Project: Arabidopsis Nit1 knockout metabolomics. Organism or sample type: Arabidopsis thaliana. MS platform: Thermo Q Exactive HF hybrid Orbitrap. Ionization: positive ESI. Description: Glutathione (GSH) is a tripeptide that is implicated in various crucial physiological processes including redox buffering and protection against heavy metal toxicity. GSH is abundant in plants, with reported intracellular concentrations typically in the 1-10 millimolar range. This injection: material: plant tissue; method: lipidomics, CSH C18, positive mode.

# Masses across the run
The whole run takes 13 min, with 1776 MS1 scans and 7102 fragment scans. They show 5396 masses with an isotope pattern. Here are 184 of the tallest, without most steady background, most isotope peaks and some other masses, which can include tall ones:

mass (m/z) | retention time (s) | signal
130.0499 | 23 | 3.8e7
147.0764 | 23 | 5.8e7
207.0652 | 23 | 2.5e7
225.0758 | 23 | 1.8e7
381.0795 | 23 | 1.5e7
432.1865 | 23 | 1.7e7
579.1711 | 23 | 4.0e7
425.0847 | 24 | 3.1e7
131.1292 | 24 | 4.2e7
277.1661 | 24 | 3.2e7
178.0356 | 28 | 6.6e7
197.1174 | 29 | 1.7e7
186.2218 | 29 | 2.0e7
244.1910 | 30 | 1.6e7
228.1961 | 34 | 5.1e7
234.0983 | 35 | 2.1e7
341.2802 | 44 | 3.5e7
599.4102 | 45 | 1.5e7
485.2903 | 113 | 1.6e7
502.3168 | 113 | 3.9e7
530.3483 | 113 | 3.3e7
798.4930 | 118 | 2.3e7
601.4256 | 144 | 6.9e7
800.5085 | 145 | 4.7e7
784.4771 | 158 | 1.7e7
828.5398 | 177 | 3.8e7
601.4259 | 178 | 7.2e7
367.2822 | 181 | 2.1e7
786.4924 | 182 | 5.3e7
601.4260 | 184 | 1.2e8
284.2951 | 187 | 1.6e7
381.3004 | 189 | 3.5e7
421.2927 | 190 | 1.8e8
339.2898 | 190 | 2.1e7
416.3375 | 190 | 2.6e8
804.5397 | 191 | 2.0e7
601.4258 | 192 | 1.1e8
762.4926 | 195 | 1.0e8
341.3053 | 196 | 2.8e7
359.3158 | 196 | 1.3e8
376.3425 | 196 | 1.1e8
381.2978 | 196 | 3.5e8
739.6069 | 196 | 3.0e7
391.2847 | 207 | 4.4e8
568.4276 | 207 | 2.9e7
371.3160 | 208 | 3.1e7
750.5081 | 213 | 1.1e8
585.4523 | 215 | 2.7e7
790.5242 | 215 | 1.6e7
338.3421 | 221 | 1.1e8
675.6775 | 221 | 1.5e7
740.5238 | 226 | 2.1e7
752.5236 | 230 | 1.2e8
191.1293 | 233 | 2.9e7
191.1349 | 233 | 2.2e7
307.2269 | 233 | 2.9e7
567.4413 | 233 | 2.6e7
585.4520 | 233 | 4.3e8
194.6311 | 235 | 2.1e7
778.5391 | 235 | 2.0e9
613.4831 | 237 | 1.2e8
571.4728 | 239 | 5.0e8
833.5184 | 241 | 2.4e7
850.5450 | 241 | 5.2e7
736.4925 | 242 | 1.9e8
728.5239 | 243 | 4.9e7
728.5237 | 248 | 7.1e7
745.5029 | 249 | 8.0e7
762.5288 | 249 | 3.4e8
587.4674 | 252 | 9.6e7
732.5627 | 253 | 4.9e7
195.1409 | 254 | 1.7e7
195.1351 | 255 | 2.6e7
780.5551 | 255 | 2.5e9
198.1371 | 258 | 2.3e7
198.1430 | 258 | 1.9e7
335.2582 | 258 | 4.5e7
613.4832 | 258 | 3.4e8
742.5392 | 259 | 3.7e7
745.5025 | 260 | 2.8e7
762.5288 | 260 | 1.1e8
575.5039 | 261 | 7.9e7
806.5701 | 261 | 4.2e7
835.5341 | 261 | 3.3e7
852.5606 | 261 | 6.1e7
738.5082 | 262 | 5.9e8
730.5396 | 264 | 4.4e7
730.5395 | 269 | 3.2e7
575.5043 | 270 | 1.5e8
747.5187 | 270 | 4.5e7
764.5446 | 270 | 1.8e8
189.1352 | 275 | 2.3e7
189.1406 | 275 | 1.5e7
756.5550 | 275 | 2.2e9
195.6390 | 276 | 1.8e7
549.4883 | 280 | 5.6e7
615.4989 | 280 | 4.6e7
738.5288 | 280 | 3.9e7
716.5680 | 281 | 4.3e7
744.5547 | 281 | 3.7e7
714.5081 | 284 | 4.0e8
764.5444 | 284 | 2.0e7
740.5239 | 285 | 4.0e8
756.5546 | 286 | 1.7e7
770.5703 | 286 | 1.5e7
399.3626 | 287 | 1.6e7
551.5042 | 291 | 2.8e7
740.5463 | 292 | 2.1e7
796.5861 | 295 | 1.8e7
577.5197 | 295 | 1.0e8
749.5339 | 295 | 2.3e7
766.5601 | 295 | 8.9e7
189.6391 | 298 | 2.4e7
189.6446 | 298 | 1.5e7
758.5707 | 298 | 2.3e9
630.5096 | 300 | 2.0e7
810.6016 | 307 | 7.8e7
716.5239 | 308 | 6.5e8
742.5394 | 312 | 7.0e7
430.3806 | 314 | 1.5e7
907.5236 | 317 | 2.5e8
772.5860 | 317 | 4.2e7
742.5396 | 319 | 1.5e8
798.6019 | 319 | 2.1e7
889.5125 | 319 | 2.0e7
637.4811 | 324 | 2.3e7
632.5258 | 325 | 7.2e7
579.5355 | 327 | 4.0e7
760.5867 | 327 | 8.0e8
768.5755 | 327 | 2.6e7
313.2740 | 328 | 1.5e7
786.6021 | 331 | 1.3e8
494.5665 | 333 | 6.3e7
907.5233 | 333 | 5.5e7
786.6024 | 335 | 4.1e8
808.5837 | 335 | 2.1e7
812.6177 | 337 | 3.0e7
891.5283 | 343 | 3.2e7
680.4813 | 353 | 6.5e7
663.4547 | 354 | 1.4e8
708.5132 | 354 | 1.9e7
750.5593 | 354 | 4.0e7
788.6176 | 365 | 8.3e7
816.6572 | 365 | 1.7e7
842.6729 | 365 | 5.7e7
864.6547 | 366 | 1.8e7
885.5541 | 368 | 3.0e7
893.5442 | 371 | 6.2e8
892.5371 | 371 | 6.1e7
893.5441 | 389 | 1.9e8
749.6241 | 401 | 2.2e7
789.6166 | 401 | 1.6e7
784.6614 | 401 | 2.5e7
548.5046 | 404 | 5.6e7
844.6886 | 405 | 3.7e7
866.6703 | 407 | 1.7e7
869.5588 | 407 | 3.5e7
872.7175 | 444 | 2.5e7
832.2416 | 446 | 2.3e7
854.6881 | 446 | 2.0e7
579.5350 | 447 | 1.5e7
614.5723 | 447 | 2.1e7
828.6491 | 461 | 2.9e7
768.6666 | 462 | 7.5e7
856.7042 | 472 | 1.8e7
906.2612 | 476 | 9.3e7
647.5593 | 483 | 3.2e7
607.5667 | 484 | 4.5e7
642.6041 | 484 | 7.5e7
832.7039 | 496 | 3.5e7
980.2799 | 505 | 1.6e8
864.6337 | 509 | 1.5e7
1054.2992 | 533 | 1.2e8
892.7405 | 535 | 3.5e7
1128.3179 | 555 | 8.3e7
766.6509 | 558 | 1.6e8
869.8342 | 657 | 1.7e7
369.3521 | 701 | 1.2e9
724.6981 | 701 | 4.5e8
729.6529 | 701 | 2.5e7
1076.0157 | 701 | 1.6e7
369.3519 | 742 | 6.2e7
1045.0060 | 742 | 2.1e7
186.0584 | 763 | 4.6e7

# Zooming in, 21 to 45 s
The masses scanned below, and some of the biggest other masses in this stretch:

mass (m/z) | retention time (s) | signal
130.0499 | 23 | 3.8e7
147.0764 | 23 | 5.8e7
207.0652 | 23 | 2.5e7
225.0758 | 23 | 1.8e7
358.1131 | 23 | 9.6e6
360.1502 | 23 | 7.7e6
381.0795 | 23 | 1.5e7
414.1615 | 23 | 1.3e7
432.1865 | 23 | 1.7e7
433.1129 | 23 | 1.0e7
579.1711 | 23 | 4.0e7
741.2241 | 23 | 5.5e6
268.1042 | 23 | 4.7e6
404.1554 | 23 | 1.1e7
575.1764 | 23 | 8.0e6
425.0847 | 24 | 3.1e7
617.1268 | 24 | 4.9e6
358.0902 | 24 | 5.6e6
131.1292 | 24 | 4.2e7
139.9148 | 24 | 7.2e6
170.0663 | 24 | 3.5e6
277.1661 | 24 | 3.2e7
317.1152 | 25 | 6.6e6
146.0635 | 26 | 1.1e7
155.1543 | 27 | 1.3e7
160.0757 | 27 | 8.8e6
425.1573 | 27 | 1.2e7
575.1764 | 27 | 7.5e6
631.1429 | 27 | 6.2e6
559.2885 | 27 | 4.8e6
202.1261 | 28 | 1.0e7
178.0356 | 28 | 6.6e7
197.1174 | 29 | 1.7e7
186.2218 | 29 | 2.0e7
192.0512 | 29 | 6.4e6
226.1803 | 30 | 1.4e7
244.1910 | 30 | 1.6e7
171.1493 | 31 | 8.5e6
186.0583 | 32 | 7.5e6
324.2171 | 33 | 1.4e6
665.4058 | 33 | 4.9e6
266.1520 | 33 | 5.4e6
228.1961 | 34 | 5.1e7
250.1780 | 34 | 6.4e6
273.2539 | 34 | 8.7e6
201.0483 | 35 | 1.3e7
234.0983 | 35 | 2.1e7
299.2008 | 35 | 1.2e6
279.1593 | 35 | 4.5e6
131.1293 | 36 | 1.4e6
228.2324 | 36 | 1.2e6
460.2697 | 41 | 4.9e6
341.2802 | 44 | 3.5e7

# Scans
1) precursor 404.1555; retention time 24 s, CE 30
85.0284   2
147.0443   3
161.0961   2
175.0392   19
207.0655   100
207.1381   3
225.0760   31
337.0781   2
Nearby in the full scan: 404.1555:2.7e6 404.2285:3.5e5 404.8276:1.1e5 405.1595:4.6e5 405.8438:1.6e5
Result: Likely formula C17H22O10 ([M+NH4]+, ion C17H26NO10+). (p = 1.00). Likely class: Organooxygen compounds.
Candidates for C17H22O10 [M+NH4]+, with the chance of each:
- Sinapic acid O-glucoside, COc1cc(C=CC(=O)O)cc(OC)c1OC1OC(CO)C(O)C(O)C1O 44%
- Sinapoylhexoside, COc1cc(C=CC(=O)OC2OC(CO)C(O)C(O)C2O)cc(OC)c1O 40%
- something else 16%
Peak assignments:
- 225.0760 C11H13O5+
- 207.0655 C11H11O4+
- 175.0392 C10H7O3+

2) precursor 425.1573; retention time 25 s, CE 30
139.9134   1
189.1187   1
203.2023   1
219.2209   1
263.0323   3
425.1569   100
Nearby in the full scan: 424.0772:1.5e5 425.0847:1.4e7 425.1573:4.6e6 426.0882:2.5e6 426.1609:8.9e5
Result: Composition C22H26NaO7+; not identified further. (p = 0.92).
Peak assignments:
- 425.1569 C22H26NaO7+ (precursor)
- 263.0323 C14H8NaO4+

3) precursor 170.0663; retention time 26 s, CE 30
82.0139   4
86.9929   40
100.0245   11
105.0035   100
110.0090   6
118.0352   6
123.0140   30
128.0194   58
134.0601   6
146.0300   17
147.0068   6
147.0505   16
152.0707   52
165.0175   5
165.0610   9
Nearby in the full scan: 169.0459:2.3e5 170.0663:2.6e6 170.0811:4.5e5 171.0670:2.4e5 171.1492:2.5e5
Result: Probably not a sample metabolite as such: magnesium adduct ion, MgC6H12NO3+. (p = 0.86)

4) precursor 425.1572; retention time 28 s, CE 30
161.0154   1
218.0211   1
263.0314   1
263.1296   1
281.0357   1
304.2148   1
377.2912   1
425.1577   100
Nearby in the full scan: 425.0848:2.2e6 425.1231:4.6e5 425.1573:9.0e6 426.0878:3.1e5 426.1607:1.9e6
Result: Tentative composition C22H26NaO7+. A better scan would help confirm this.

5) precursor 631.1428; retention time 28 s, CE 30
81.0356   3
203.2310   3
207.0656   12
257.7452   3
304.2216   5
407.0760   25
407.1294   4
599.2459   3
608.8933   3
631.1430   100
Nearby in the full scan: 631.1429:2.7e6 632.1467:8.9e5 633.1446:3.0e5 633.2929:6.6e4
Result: Tentative composition C28H32KO14+. A better scan would help confirm this.

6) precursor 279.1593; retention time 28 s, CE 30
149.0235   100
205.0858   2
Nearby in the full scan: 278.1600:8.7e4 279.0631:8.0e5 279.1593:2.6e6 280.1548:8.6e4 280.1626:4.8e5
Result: [M+H]+ of C16H22O4; a weak lead is Dibutyl phthalate, CCCCOC(=O)c1ccccc1C(=O)OCCCC or something close to it. (p = 0.52). Likely class: Benzene and substituted derivatives.
Candidates for C16H22O4 [M+H]+, with the chance of each:
- Dibutyl phthalate, CCCCOC(=O)c1ccccc1C(=O)OCCCC 48%
- Diisobutyl phthalate, CC(C)COC(=O)c1ccccc1C(=O)OCC(C)C 7%
- Octyl hydrogen phthalate, CCCCCCCCOC(=O)c1ccccc1C(=O)O 5%
- something else 40%
Peak assignments:
- 149.0235 C8H5O3+

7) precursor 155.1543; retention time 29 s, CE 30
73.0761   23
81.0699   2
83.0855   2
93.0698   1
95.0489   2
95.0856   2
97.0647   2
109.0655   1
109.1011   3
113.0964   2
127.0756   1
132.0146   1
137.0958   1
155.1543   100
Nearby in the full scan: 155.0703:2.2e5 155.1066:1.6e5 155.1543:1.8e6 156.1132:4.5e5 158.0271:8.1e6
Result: Likely formula C9H18N2 ([M+H]+, ion C9H19N2+). (p = 0.84). Likely class: Organonitrogen compounds.
Peak assignments:
- 155.1543 C9H19N2+ (precursor)
- 109.1011 C8H13+
- 95.0856 C7H11+
- 83.0855 C6H11+
- 81.0699 C6H9+
- 73.0761 C3H9N2+

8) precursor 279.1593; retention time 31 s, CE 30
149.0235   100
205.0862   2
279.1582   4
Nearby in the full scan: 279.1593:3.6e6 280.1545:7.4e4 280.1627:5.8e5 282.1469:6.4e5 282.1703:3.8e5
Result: [M+H]+ of C16H22O4; a weak lead is Dibutyl phthalate, CCCCOC(=O)c1ccccc1C(=O)OCCCC or something close to it. (p = 0.66). Likely class: Benzene and substituted derivatives.
Candidates for C16H22O4 [M+H]+, with the chance of each:
- Dibutyl phthalate, CCCCOC(=O)c1ccccc1C(=O)OCCCC 47%
- Octyl hydrogen phthalate, CCCCCCCCOC(=O)c1ccccc1C(=O)O 3%
- something else 50%
Peak assignments:
- 279.1582 C16H23O4+ (precursor)
- 149.0235 C8H5O3+

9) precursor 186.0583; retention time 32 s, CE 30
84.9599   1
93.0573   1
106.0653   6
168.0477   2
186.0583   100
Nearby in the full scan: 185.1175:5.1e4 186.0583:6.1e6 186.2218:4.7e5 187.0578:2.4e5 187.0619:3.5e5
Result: Tentative composition C8H12NO2S+. (p = 0.62).
Peak assignments:
- 186.0583 C8H12NO2S+ (precursor)
- 168.0477 C8H10NOS+
- 106.0653 C7H8N+
- 93.0573 C6H7N+•

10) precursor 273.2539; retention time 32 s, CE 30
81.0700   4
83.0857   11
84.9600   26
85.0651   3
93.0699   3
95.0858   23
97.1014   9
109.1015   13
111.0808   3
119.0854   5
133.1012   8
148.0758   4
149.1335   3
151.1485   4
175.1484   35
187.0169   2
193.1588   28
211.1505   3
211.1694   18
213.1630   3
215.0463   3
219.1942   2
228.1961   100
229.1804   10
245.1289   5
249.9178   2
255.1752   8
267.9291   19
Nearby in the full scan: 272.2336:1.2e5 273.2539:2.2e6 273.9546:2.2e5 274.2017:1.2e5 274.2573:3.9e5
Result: Tentative composition C15H33N2O2+. This ion alone may not settle the call. (p = 0.73).
Peak assignments:
- 228.1961 C13H26NO2+
- 133.1012 C10H13+
- 119.0854 C9H11+
- 109.1015 C8H13+
- 97.1014 C7H13+
- 95.0858 C7H11+
- 83.0857 C6H11+

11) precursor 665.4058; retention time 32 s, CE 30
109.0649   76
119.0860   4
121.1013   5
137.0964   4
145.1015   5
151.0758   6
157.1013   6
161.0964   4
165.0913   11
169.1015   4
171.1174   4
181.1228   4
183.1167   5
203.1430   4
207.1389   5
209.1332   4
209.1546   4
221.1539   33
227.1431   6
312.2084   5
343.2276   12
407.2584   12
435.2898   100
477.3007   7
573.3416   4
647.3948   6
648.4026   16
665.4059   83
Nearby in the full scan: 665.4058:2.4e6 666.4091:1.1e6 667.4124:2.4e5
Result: Tentative composition C40H57O8+. (p = 0.50).
Peak assignments:
- 665.4059 C40H57O8+ (precursor)
- 648.4026 C40H56O7+•
- 647.3948 C40H55O7+
- 477.3007 C31H41O4+
- 435.2898 C29H39O3+
- 407.2584 C27H35O3+
- 343.2276 C22H31O3+
- 227.1431 C16H19O+
- 221.1539 C14H21O2+
- 209.1332 C16H17+
- 207.1389 C13H19O2+
- 203.1430 C14H19O+
- 183.1167 C14H15+
- 165.0913 C10H13O2+
- 157.1013 C12H13+
- 151.0758 C9H11O2+
- 145.1015 C11H13+
- 121.1013 C9H13+
- 119.0860 C9H11+
- 109.0649 C7H9O+

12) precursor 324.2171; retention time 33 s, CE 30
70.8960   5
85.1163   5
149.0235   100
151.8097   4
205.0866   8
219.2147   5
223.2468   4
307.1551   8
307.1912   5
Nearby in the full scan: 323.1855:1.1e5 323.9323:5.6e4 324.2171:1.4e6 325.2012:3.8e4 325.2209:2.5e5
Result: [M+NH4]+ of C18H26O4; probably Dipentyl phthalate, CCCCCOC(=O)c1ccccc1C(=O)OCCCCC or a near isomer. (p = 0.81). Likely class: Benzene and substituted derivatives.
Peak assignments:
- 307.1912 C18H27O4+
- 149.0235 C8H5O3+

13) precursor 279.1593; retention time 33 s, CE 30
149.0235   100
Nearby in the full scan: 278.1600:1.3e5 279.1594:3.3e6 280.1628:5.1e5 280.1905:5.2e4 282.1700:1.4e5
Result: [M+H]+ of C16H22O4; a weak lead is Dibutyl phthalate, CCCCOC(=O)c1ccccc1C(=O)OCCCC or something close to it. (p = 0.52). Likely class: Benzene and substituted derivatives.
Candidates for C16H22O4 [M+H]+, with the chance of each:
- Dibutyl phthalate, CCCCOC(=O)c1ccccc1C(=O)OCCCC 47%
- Diisobutyl phthalate, CC(C)COC(=O)c1ccccc1C(=O)OCC(C)C 7%
- Octyl hydrogen phthalate, CCCCCCCCOC(=O)c1ccccc1C(=O)O 6%
- something else 40%
Peak assignments:
- 149.0235 C8H5O3+

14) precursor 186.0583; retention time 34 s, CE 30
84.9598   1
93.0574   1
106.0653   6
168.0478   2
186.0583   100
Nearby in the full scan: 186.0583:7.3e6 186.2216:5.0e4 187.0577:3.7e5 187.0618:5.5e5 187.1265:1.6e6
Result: Tentative composition C8H12NO2S+. (p = 0.62).
Peak assignments:
- 186.0583 C8H12NO2S+ (precursor)
- 168.0478 C8H10NOS+
- 106.0653 C7H8N+
- 93.0574 C6H7N+•

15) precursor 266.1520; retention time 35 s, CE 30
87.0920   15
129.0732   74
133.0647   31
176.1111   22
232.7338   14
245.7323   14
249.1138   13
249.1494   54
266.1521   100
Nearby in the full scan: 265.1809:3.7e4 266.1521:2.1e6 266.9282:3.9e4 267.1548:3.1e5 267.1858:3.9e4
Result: Composition C13H25KNO2+; not identified further. This ion alone may not settle the call.

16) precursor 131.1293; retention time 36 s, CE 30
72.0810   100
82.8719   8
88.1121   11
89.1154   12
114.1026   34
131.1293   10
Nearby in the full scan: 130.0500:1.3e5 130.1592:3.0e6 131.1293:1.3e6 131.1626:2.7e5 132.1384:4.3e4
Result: [M+H]+ of C5H14N4, probably Agmatine, N=C(N)NCCCCN. (p = 0.90). Likely class: Organonitrogen compounds.
Candidates for C5H14N4 [M+H]+, with the chance of each:
- Agmatine, N=C(N)NCCCCN 90%
- something else 10%
Peak assignments:
- 131.1293 C5H15N4+ (precursor)
- 114.1026 C5H12N3+
- 72.0810 C4H10N+ (*CCCCN)

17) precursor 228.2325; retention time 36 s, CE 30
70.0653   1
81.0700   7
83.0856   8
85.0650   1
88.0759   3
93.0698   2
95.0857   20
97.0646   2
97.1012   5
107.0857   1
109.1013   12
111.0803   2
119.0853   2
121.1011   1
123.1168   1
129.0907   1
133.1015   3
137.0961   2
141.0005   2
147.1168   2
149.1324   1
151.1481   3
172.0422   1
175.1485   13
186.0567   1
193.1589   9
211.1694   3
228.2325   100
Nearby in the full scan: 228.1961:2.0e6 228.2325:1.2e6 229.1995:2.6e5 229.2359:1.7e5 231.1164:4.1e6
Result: Likely formula C14H29NO ([M+H]+, ion C14H30NO+). (p = 0.93).
Candidates for C14H29NO [M+H]+, with the chance of each:
- 2-aminotetradec-3-en-1-ol, CCCCCCCCCCC=CC(N)CO 27%
- something else 73%
Peak assignments:
- 228.2325 C14H30NO+ (precursor)
- 151.1481 C11H19+
- 123.1168 C9H15+
- 121.1011 C9H13+
- 111.0803 C7H11O+
- 109.1013 C8H13+
- 107.0857 C8H11+
- 97.1012 C7H13+
- 97.0646 C6H9O+
- 95.0857 C7H11+
- 93.0698 C7H9+
- 88.0759 C4H10NO+
- 83.0856 C6H11+
- 81.0700 C6H9+

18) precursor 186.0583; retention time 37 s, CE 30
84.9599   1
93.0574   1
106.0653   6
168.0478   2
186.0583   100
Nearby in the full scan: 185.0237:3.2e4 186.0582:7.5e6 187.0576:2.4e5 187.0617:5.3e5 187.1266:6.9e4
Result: Tentative composition C8H12NO2S+. (p = 0.62).
Peak assignments:
- 186.0583 C8H12NO2S+ (precursor)
- 168.0478 C8H10NOS+
- 106.0653 C7H8N+
- 93.0574 C6H7N+•

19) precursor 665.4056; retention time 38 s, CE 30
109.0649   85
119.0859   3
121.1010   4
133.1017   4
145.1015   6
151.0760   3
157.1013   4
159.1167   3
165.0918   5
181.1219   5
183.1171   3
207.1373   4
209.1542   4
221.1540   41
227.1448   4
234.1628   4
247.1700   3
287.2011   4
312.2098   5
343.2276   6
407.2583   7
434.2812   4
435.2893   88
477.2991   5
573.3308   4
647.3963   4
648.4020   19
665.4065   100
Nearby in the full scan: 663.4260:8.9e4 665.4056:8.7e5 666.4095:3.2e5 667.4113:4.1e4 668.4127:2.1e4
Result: Tentative composition C40H57O8+. (p = 0.50).
Peak assignments:
- 665.4065 C40H57O8+ (precursor)
- 648.4020 C40H56O7+•
- 647.3963 C40H55O7+
- 477.2991 C31H41O4+
- 435.2893 C29H39O3+
- 407.2583 C27H35O3+
- 343.2276 C22H31O3+
- 287.2011 C19H27O2+
- 221.1540 C14H21O2+
- 209.1542 C13H21O2+
- 181.1219 C11H17O2+
- 165.0918 C10H13O2+
- 157.1013 C12H13+
- 145.1015 C11H13+
- 133.1017 C10H13+
- 121.1010 C9H13+
- 109.0649 C7H9O+

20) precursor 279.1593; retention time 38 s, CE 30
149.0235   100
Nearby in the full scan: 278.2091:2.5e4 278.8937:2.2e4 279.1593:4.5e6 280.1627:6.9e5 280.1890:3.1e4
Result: [M+H]+ of C16H22O4; a weak lead is Dibutyl phthalate, CCCCOC(=O)c1ccccc1C(=O)OCCCC or something close to it. (p = 0.52). Likely class: Benzene and substituted derivatives.
Candidates for C16H22O4 [M+H]+, with the chance of each:
- Dibutyl phthalate, CCCCOC(=O)c1ccccc1C(=O)OCCCC 44%
- Diisobutyl phthalate, CC(C)COC(=O)c1ccccc1C(=O)OCC(C)C 5%
- Octyl hydrogen phthalate, CCCCCCCCOC(=O)c1ccccc1C(=O)O 5%
- something else 46%
Peak assignments:
- 149.0235 C8H5O3+

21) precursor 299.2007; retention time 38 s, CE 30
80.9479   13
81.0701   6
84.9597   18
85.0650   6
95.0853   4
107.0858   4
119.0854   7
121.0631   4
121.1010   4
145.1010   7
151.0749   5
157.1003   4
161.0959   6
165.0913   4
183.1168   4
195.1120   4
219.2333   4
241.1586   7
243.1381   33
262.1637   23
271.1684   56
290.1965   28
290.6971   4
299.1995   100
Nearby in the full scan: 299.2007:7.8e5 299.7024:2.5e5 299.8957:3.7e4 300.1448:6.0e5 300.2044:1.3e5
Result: Tentative composition C20H27O2+.

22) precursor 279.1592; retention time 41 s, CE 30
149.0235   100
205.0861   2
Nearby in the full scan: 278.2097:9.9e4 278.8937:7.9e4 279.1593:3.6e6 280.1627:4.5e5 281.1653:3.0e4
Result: [M+H]+ of C16H22O4; a weak lead is Dibutyl phthalate, CCCCOC(=O)c1ccccc1C(=O)OCCCC or something close to it. (p = 0.52). Likely class: Benzene and substituted derivatives.
Candidates for C16H22O4 [M+H]+, with the chance of each:
- Dibutyl phthalate, CCCCOC(=O)c1ccccc1C(=O)OCCCC 41%
- something else 59%
Peak assignments:
- 149.0235 C8H5O3+

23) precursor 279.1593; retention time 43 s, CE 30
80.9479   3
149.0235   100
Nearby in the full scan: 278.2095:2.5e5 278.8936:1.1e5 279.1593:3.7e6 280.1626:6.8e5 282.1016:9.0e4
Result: [M+H]+ of C16H22O4; a weak lead is Dibutyl phthalate, CCCCOC(=O)c1ccccc1C(=O)OCCCC or something close to it. (p = 0.52). Likely class: Benzene and substituted derivatives.
Candidates for C16H22O4 [M+H]+, with the chance of each:
- Dibutyl phthalate, CCCCOC(=O)c1ccccc1C(=O)OCCCC 41%
- Diisobutyl phthalate, CC(C)COC(=O)c1ccccc1C(=O)OCC(C)C 5%
- Octyl hydrogen phthalate, CCCCCCCCOC(=O)c1ccccc1C(=O)O 4%
- something else 50%
Peak assignments:
- 149.0235 C8H5O3+

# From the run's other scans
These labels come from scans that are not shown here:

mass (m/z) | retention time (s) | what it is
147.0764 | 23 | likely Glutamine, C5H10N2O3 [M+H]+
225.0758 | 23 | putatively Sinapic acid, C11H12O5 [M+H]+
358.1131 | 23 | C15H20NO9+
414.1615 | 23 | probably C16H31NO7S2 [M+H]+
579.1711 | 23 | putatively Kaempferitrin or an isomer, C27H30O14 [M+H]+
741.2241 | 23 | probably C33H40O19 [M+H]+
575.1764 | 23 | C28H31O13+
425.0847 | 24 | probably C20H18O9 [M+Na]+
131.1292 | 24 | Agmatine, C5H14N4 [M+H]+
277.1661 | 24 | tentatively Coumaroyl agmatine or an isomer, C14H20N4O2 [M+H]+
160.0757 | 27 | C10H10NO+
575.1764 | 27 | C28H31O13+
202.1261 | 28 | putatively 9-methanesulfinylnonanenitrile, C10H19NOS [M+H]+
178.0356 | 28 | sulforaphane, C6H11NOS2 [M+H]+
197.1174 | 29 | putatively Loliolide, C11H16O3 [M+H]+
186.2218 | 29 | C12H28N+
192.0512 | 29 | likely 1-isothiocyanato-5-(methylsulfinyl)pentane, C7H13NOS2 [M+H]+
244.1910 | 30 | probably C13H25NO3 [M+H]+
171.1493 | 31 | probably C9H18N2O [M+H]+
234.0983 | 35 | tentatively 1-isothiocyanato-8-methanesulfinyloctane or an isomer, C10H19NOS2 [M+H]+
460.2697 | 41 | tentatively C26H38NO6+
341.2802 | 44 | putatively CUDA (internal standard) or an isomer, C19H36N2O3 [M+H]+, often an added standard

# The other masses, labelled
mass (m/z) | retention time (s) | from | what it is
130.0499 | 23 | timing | probably [M+H-NH3]+ of the molecule that gives 147.0764 (likely Glutamine)
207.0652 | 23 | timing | probably [M+H-H2O]+ of the molecule that gives 225.0758 (putatively Sinapic acid)
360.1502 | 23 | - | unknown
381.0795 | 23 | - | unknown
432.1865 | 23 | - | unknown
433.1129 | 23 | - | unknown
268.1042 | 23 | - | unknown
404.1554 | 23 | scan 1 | probably C17H22O10 [M+NH4]+
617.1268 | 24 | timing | probably [M+K]+ of the molecule that gives 579.1711 (putatively Kaempferitrin or an isomer)
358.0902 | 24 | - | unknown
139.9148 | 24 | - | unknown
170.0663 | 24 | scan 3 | probably a magnesium adduct ion
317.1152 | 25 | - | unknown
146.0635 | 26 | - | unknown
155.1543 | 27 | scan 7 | probably C9H18N2 [M+H]+
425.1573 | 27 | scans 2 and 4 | C22H26NaO7+
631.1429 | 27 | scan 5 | tentatively C28H32KO14+
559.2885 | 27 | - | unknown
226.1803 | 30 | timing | probably [M+H-H2O]+ of the molecule that gives 244.1910 (C13H25NO3)
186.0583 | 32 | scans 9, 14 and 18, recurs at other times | tentatively C8H12NO2S+ (perhaps background, or a peak's tail)
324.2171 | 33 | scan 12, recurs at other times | likely Dipentyl phthalate or an isomer, C18H26O4 [M+NH4]+, usually a lab contaminant (perhaps background, or a peak's tail)
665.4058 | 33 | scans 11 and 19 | tentatively C40H57O8+
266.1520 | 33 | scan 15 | probably C13H25KNO2+, which with 228.1961 and 250.1780 fits [M+K]+ of C13H25NO2
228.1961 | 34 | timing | probably [M+H]+ of the molecule that gives 266.1520 (C13H25NO2)
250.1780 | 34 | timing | probably [M+Na]+ of the molecule that gives 266.1520 (C13H25NO2)
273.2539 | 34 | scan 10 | tentatively C15H33N2O2+
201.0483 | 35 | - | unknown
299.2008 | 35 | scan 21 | tentatively C20H27O2+
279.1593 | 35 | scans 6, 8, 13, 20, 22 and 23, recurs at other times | tentatively Dibutyl phthalate or an isomer, C16H22O4 [M+H]+, usually a lab contaminant (perhaps background, or a peak's tail)
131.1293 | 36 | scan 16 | likely Agmatine, C5H14N4 [M+H]+
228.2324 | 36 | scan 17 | probably C14H29NO [M+H]+

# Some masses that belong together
- At 23 s, 2 masses probably come from one molecule, likely Glutamine (C5H10N2O3): 147.0764 [M+H]+ and 130.0499 [M+H-NH3]+.
- At 23 s, 2 masses probably come from one molecule, putatively Kaempferitrin or an isomer (C27H30O14): 579.1711 [M+H]+ and 617.1268 [M+K]+.
- At 23 s, 2 masses probably come from one molecule, putatively Sinapic acid (C11H12O5): 225.0758 [M+H]+ and 207.0652 [M+H-H2O]+.
- At 30 s, 2 masses probably come from one molecule, C13H25NO3: 244.1910 [M+H]+ and 226.1803 [M+H-H2O]+.
- At 33 s, 3 masses probably come from one molecule, C13H25NO2: 266.1520 [M+K]+, 228.1961 [M+H]+ and 250.1780 [M+Na]+.